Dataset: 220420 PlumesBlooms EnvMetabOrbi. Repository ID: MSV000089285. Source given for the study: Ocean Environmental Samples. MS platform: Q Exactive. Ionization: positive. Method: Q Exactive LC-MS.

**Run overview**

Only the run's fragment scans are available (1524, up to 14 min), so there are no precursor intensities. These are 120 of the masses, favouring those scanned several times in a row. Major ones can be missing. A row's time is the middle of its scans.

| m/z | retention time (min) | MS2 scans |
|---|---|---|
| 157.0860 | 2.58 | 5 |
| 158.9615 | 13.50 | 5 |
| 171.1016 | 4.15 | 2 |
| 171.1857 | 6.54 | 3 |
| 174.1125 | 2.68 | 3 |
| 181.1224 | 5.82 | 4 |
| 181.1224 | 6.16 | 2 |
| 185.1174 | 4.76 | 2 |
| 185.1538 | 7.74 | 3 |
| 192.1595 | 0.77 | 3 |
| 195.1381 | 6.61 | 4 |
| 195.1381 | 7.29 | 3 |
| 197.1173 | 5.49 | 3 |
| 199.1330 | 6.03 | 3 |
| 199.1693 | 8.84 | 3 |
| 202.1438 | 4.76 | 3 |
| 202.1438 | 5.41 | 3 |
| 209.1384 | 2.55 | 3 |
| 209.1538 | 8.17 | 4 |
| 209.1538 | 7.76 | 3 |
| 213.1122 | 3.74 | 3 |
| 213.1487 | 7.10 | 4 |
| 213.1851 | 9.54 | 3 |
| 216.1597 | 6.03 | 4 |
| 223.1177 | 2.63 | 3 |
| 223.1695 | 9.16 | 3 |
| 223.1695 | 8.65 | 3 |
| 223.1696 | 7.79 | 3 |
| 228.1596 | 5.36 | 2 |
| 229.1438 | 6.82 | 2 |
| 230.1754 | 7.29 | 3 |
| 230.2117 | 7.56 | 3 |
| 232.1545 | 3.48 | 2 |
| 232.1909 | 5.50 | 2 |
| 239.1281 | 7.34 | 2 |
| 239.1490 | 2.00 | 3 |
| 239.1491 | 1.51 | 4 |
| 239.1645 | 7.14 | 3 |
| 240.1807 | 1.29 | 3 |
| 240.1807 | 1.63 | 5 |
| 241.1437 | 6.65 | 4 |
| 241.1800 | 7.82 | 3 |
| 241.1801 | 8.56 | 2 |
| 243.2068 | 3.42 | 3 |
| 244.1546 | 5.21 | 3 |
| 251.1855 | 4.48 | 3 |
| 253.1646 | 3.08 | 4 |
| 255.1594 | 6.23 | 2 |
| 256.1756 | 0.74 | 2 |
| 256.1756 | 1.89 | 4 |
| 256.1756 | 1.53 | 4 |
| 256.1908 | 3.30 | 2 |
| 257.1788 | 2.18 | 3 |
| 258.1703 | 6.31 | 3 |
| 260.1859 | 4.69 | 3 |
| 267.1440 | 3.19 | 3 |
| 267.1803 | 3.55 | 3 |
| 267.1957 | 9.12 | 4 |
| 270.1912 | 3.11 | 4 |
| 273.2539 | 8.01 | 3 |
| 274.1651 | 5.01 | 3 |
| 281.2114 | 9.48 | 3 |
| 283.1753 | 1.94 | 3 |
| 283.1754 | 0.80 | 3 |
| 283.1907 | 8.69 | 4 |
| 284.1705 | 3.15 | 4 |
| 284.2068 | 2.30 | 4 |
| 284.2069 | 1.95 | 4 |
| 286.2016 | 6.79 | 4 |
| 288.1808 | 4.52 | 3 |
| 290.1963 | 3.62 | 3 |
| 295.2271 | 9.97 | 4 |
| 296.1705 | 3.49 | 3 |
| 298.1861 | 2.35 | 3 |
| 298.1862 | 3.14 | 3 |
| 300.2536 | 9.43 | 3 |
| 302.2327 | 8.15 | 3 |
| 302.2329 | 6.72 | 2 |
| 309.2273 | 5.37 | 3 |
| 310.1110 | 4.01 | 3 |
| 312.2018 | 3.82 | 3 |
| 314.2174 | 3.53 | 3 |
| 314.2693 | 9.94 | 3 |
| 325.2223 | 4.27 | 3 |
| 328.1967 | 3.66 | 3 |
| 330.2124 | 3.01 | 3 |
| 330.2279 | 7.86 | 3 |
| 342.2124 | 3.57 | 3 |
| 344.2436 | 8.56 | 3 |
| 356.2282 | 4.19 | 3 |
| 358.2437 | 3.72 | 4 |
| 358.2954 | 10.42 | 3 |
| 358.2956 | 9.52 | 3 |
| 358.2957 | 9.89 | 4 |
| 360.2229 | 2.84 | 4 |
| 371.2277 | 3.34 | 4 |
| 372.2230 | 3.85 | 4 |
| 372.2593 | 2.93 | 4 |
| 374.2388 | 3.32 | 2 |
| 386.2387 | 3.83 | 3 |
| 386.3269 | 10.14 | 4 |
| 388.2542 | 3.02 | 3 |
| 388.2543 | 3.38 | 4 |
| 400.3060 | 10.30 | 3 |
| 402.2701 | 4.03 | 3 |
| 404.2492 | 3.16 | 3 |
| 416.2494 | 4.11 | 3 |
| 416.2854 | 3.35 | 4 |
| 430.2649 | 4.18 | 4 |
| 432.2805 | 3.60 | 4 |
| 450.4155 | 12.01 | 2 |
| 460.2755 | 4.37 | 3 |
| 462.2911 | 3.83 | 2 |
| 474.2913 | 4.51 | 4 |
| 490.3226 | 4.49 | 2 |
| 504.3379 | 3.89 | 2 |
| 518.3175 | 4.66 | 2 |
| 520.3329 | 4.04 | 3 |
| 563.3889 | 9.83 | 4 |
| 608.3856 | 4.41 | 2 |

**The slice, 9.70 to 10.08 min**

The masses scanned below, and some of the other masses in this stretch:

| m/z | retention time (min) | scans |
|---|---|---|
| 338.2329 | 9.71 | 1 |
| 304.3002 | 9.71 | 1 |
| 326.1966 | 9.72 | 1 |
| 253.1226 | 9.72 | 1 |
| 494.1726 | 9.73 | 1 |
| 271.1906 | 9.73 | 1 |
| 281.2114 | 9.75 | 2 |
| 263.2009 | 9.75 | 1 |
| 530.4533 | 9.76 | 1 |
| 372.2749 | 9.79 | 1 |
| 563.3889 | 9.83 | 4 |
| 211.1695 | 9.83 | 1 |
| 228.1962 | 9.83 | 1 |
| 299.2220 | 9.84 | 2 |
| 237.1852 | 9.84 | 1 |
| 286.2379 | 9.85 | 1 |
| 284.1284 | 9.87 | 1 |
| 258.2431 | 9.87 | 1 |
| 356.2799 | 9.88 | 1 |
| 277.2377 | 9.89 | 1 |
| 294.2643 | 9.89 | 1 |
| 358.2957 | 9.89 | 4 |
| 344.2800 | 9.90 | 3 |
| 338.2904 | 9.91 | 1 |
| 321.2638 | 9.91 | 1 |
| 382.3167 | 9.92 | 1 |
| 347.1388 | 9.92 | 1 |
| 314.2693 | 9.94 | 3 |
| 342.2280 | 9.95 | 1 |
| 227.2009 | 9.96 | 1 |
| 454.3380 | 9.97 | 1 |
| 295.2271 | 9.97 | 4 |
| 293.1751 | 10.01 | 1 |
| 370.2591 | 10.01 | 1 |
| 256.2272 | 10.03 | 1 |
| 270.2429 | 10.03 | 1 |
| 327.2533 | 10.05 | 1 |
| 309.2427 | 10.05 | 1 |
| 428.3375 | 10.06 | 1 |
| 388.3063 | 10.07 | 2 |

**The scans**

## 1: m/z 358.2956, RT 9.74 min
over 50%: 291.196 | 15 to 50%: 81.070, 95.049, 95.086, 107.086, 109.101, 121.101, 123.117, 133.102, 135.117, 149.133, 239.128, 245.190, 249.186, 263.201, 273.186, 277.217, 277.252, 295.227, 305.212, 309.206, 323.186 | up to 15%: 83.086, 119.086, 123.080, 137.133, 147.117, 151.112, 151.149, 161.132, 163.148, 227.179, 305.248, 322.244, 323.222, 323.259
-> Tentative composition C20H40NO4+. A better scan would help confirm this.

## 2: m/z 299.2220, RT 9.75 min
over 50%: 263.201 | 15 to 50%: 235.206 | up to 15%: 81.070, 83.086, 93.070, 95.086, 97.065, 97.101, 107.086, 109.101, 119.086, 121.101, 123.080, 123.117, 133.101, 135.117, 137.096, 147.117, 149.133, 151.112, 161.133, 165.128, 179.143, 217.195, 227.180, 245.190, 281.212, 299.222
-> Ion formula C17H31O4+; adduct and structure open.

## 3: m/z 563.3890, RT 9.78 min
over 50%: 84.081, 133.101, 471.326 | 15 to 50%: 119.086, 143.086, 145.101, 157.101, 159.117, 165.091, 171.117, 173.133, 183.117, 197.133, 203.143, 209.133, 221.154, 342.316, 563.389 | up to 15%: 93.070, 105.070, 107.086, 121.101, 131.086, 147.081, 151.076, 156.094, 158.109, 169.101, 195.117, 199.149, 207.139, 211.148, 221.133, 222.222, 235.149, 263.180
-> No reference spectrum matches. Formula candidates: C32H55N2O4S+ 0.08. Small ions: 173.133 C13H17+, 171.117 C13H15+, 157.101 C12H13+, 133.101 C10H13+, 84.081 C5H10N+.

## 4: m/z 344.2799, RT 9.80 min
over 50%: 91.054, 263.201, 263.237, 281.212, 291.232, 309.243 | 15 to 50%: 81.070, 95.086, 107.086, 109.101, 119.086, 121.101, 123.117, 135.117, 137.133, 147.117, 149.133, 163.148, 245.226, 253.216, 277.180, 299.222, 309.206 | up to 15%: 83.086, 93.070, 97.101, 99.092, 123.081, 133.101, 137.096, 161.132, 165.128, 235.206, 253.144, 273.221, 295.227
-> Ion formula C19H38NO4+; adduct and structure open.

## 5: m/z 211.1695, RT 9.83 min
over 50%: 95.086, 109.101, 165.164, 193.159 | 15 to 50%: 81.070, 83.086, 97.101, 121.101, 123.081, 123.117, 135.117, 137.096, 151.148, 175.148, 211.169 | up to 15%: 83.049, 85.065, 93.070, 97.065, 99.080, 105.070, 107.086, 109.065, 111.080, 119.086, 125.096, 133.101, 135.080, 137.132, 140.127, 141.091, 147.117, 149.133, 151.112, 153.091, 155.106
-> Ion formula C13H23O2+; adduct and structure open.

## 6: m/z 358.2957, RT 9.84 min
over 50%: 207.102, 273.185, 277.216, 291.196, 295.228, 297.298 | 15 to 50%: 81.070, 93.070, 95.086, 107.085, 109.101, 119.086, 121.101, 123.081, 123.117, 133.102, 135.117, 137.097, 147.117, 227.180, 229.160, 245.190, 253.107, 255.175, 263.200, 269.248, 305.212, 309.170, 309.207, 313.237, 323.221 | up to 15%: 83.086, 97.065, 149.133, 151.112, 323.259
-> C20H40NO4+; most likely C20H36O4 as [M+NH4]+. No structure assigned. A better scan would help confirm this.

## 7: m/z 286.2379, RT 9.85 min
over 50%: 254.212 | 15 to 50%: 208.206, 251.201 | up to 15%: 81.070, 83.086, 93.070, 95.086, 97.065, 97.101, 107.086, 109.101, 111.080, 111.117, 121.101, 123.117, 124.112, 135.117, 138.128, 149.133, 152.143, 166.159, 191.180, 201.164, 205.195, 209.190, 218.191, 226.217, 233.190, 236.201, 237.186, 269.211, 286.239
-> Ion formula C16H32NO3+; adduct and structure open.

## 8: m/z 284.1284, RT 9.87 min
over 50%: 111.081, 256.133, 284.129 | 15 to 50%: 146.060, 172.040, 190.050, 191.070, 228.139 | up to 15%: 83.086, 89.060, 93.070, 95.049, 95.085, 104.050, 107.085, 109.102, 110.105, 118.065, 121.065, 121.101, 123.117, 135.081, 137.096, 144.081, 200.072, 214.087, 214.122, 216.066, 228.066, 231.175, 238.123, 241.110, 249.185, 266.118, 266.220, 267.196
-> Ion formula C17H18NO3+; adduct and structure open.

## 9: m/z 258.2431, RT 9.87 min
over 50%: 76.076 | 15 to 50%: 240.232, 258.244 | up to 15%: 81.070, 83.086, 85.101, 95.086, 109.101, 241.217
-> [M+H]+ of Lauric isopropanolamide (C15H31NO2); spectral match. CCCCCCCCCCCC(=O)NCC(C)O Chain isomers are possible. (Lipids and lipid-like molecules > Fatty Acyls)

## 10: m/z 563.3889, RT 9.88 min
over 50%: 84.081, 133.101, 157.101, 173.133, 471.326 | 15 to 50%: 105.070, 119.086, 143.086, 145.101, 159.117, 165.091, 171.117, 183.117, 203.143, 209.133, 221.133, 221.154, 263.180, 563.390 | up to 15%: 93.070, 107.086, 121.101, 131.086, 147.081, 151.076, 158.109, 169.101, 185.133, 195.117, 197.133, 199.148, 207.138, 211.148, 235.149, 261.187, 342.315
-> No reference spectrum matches. No confident formula. Small ions: 173.133 C13H17+, 171.117 C13H15+, 157.101 C12H13+, 133.101 C10H13+, 84.081 C5H10N+.

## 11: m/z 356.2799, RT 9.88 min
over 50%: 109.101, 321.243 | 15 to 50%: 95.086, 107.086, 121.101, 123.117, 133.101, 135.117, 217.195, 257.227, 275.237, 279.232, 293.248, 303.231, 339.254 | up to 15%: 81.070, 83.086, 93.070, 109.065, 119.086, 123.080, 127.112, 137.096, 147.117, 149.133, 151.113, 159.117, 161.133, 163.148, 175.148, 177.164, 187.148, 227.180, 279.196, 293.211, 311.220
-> C20H38NO4+; most likely C20H34O4 as [M+NH4]+. No structure assigned.

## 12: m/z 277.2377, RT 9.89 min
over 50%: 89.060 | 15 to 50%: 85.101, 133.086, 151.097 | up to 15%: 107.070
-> Ion formula C15H33O4+; adduct and structure open. Likely class: Organooxygen compounds.

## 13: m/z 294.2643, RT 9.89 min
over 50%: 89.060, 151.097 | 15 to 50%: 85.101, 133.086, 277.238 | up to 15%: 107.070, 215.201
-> C15H36NO4+; most likely C15H32O4 as [M+NH4]+. No structure assigned. Likely class: Organooxygen compounds.
Ranked candidates for C15H32O4 [M+NH4]+: 0.45 2-[2-(2-nonoxyethoxy)ethoxy]ethanol, CCCCCCCCCOCCOCCOCCO; 0.04 2-[2-[2-(7-methyloctoxy)ethoxy]ethoxy]ethanol, CC(C)CCCCCCOCCOCCOCCO; 0.51 something else

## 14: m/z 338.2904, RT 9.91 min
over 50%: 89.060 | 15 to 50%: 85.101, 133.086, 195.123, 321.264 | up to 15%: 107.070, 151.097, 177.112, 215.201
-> C17H40NO5+; most likely C17H36O5 as [M+NH4]+. No structure assigned. Likely class: Organooxygen compounds.
Ranked candidates for C17H36O5 [M+NH4]+: 0.34 2-[2-[2-(2-nonoxyethoxy)ethoxy]ethoxy]ethanol, CCCCCCCCCOCCOCCOCCOCCO; 0.06 2-[2-[2-[2-(7-methyloctoxy)ethoxy]ethoxy]ethoxy]ethanol, CC(C)CCCCCCOCCOCCOCCOCCO; 0.60 something else

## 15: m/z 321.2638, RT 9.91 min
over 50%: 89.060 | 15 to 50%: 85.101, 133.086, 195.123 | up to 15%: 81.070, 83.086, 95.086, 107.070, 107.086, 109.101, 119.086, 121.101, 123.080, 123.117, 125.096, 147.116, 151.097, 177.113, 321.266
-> Comes out with scan 14, and together they fit one molecule, C17H36O5, as [M+NH4]+ there and [M+H]+ here. That would make the ion C17H37O5+.
Ranked candidates for C17H36O5 [M+H]+: 0.49 2-[2-[2-(2-nonoxyethoxy)ethoxy]ethoxy]ethanol, CCCCCCCCCOCCOCCOCCOCCO; 0.04 2-[2-[2-[2-(7-methyloctoxy)ethoxy]ethoxy]ethoxy]ethanol, CC(C)CCCCCCOCCOCCOCCOCCO; 0.04 2-[2-[2-[2-(2-methyloctoxy)ethoxy]ethoxy]ethoxy]ethanol, CCCCCCC(C)COCCOCCOCCOCCO; 0.04 2-[2-[2-[2-(3-methyloctoxy)ethoxy]ethoxy]ethoxy]ethanol, CCCCCC(C)CCOCCOCCOCCOCCO; 0.03 2-[2-[2-[2-(6-methyloctoxy)ethoxy]ethoxy]ethoxy]ethanol, CCC(C)CCCCCOCCOCCOCCOCCO; 0.36 something else

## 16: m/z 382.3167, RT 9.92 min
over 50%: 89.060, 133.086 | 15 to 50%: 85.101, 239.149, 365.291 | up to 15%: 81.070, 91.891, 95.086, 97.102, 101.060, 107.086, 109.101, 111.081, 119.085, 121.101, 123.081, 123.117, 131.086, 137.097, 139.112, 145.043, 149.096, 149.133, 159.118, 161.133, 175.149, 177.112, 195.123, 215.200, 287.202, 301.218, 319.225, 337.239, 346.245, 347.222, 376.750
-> C19H44NO6+; most likely C19H40O6 as [M+NH4]+. No structure assigned. Likely class: Organooxygen compounds.

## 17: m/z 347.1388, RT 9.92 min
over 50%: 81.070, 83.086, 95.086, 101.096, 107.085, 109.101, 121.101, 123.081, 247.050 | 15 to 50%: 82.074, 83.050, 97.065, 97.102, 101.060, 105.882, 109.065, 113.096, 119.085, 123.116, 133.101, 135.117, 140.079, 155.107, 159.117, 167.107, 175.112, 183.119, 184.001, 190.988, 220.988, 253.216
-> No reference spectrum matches. Formula candidates: C12H29O7P2+ 0.47; C21H19N2O3+ 0.26. Small ions: 109.101 C8H13+, 107.085 C8H11+, 95.086 C7H11+, 83.086 C6H11+, 81.070 C6H9+.

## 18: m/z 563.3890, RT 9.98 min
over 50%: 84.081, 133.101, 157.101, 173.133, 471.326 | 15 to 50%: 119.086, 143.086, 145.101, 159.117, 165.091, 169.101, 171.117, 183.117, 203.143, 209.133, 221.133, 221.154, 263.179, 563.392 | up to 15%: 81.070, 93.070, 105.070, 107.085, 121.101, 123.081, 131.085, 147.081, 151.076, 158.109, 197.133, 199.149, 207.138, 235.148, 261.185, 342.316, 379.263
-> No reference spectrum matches. Formula candidates: C32H55N2O4S+ 0.08. Small ions: 173.133 C13H17+, 171.117 C13H15+, 157.101 C12H13+, 133.101 C10H13+, 84.081 C5H10N+.

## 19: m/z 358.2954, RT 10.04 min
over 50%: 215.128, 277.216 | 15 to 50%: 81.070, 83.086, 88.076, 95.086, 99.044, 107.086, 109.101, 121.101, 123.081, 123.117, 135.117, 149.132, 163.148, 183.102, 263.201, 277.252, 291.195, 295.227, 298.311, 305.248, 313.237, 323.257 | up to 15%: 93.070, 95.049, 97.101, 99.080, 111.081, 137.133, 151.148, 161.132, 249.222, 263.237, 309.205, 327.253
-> Ion formula C20H40NO4+; adduct and structure open.

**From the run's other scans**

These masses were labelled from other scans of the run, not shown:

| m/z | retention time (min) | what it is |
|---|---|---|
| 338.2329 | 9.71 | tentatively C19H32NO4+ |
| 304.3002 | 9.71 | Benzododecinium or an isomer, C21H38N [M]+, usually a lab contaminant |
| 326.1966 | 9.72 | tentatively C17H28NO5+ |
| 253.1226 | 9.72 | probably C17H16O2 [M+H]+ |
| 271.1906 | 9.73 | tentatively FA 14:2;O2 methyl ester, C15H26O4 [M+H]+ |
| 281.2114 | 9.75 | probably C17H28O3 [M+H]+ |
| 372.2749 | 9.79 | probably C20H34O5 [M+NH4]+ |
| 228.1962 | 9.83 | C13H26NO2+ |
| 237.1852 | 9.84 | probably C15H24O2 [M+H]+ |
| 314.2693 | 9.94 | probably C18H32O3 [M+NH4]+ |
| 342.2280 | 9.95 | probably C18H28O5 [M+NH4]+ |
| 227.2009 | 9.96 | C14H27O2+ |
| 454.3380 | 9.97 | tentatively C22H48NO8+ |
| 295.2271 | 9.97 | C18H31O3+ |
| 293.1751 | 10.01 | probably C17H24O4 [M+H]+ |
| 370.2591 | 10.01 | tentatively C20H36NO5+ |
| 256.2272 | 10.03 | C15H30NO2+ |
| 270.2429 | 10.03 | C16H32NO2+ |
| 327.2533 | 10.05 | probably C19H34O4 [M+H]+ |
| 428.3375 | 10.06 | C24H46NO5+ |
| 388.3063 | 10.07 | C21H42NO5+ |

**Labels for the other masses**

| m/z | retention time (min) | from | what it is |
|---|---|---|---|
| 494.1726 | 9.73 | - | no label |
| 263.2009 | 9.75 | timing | probably [M+H-H2O]+ of the molecule that gives 281.2114 (C17H28O3) |
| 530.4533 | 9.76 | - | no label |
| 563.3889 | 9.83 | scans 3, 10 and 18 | no label |
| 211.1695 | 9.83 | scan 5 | C13H23O2+ |
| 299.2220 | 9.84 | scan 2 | C17H31O4+ |
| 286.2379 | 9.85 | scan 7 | C16H32NO3+ |
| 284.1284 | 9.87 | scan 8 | C17H18NO3+ |
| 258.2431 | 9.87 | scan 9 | putatively Lauric isopropanolamide or an isomer, C15H31NO2 [M+H]+ |
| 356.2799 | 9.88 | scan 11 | probably C20H34O4 [M+NH4]+ |
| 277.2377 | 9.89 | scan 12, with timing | probably [M+H]+ of the molecule that gives 294.2643 (C15H32O4) |
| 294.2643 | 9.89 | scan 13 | probably C15H32O4 [M+NH4]+ |
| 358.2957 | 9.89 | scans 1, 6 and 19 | probably C20H36O4 [M+NH4]+ |
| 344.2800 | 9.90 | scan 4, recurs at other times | C19H38NO4+ (perhaps background, or a peak's tail) |
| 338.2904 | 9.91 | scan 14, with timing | probably [M+NH4]+ of the molecule that gives 321.2638 (C17H36O5) |
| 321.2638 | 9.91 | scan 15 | probably C17H36O5 [M+H]+ |
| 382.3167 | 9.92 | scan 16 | probably C19H40O6 [M+NH4]+ |
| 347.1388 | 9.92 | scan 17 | no label |
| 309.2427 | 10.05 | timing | probably [M+H-H2O]+ of the molecule that gives 327.2533 (C19H34O4) |

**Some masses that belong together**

- At 9.75 min, 2 masses probably come from one molecule, C17H28O3: 281.2114 [M+H]+ and 263.2009 [M+H-H2O]+.
- At 9.89 min, 2 masses probably come from one molecule, C15H32O4: 294.2643 [M+NH4]+ and 277.2377 [M+H]+.
- At 9.91 min, 2 masses probably come from one molecule, C17H36O5: 321.2638 [M+H]+ and 338.2904 [M+NH4]+.
- At 10.05 min, 2 masses probably come from one molecule, C19H34O4: 327.2533 [M+H]+ and 309.2427 [M+H-H2O]+.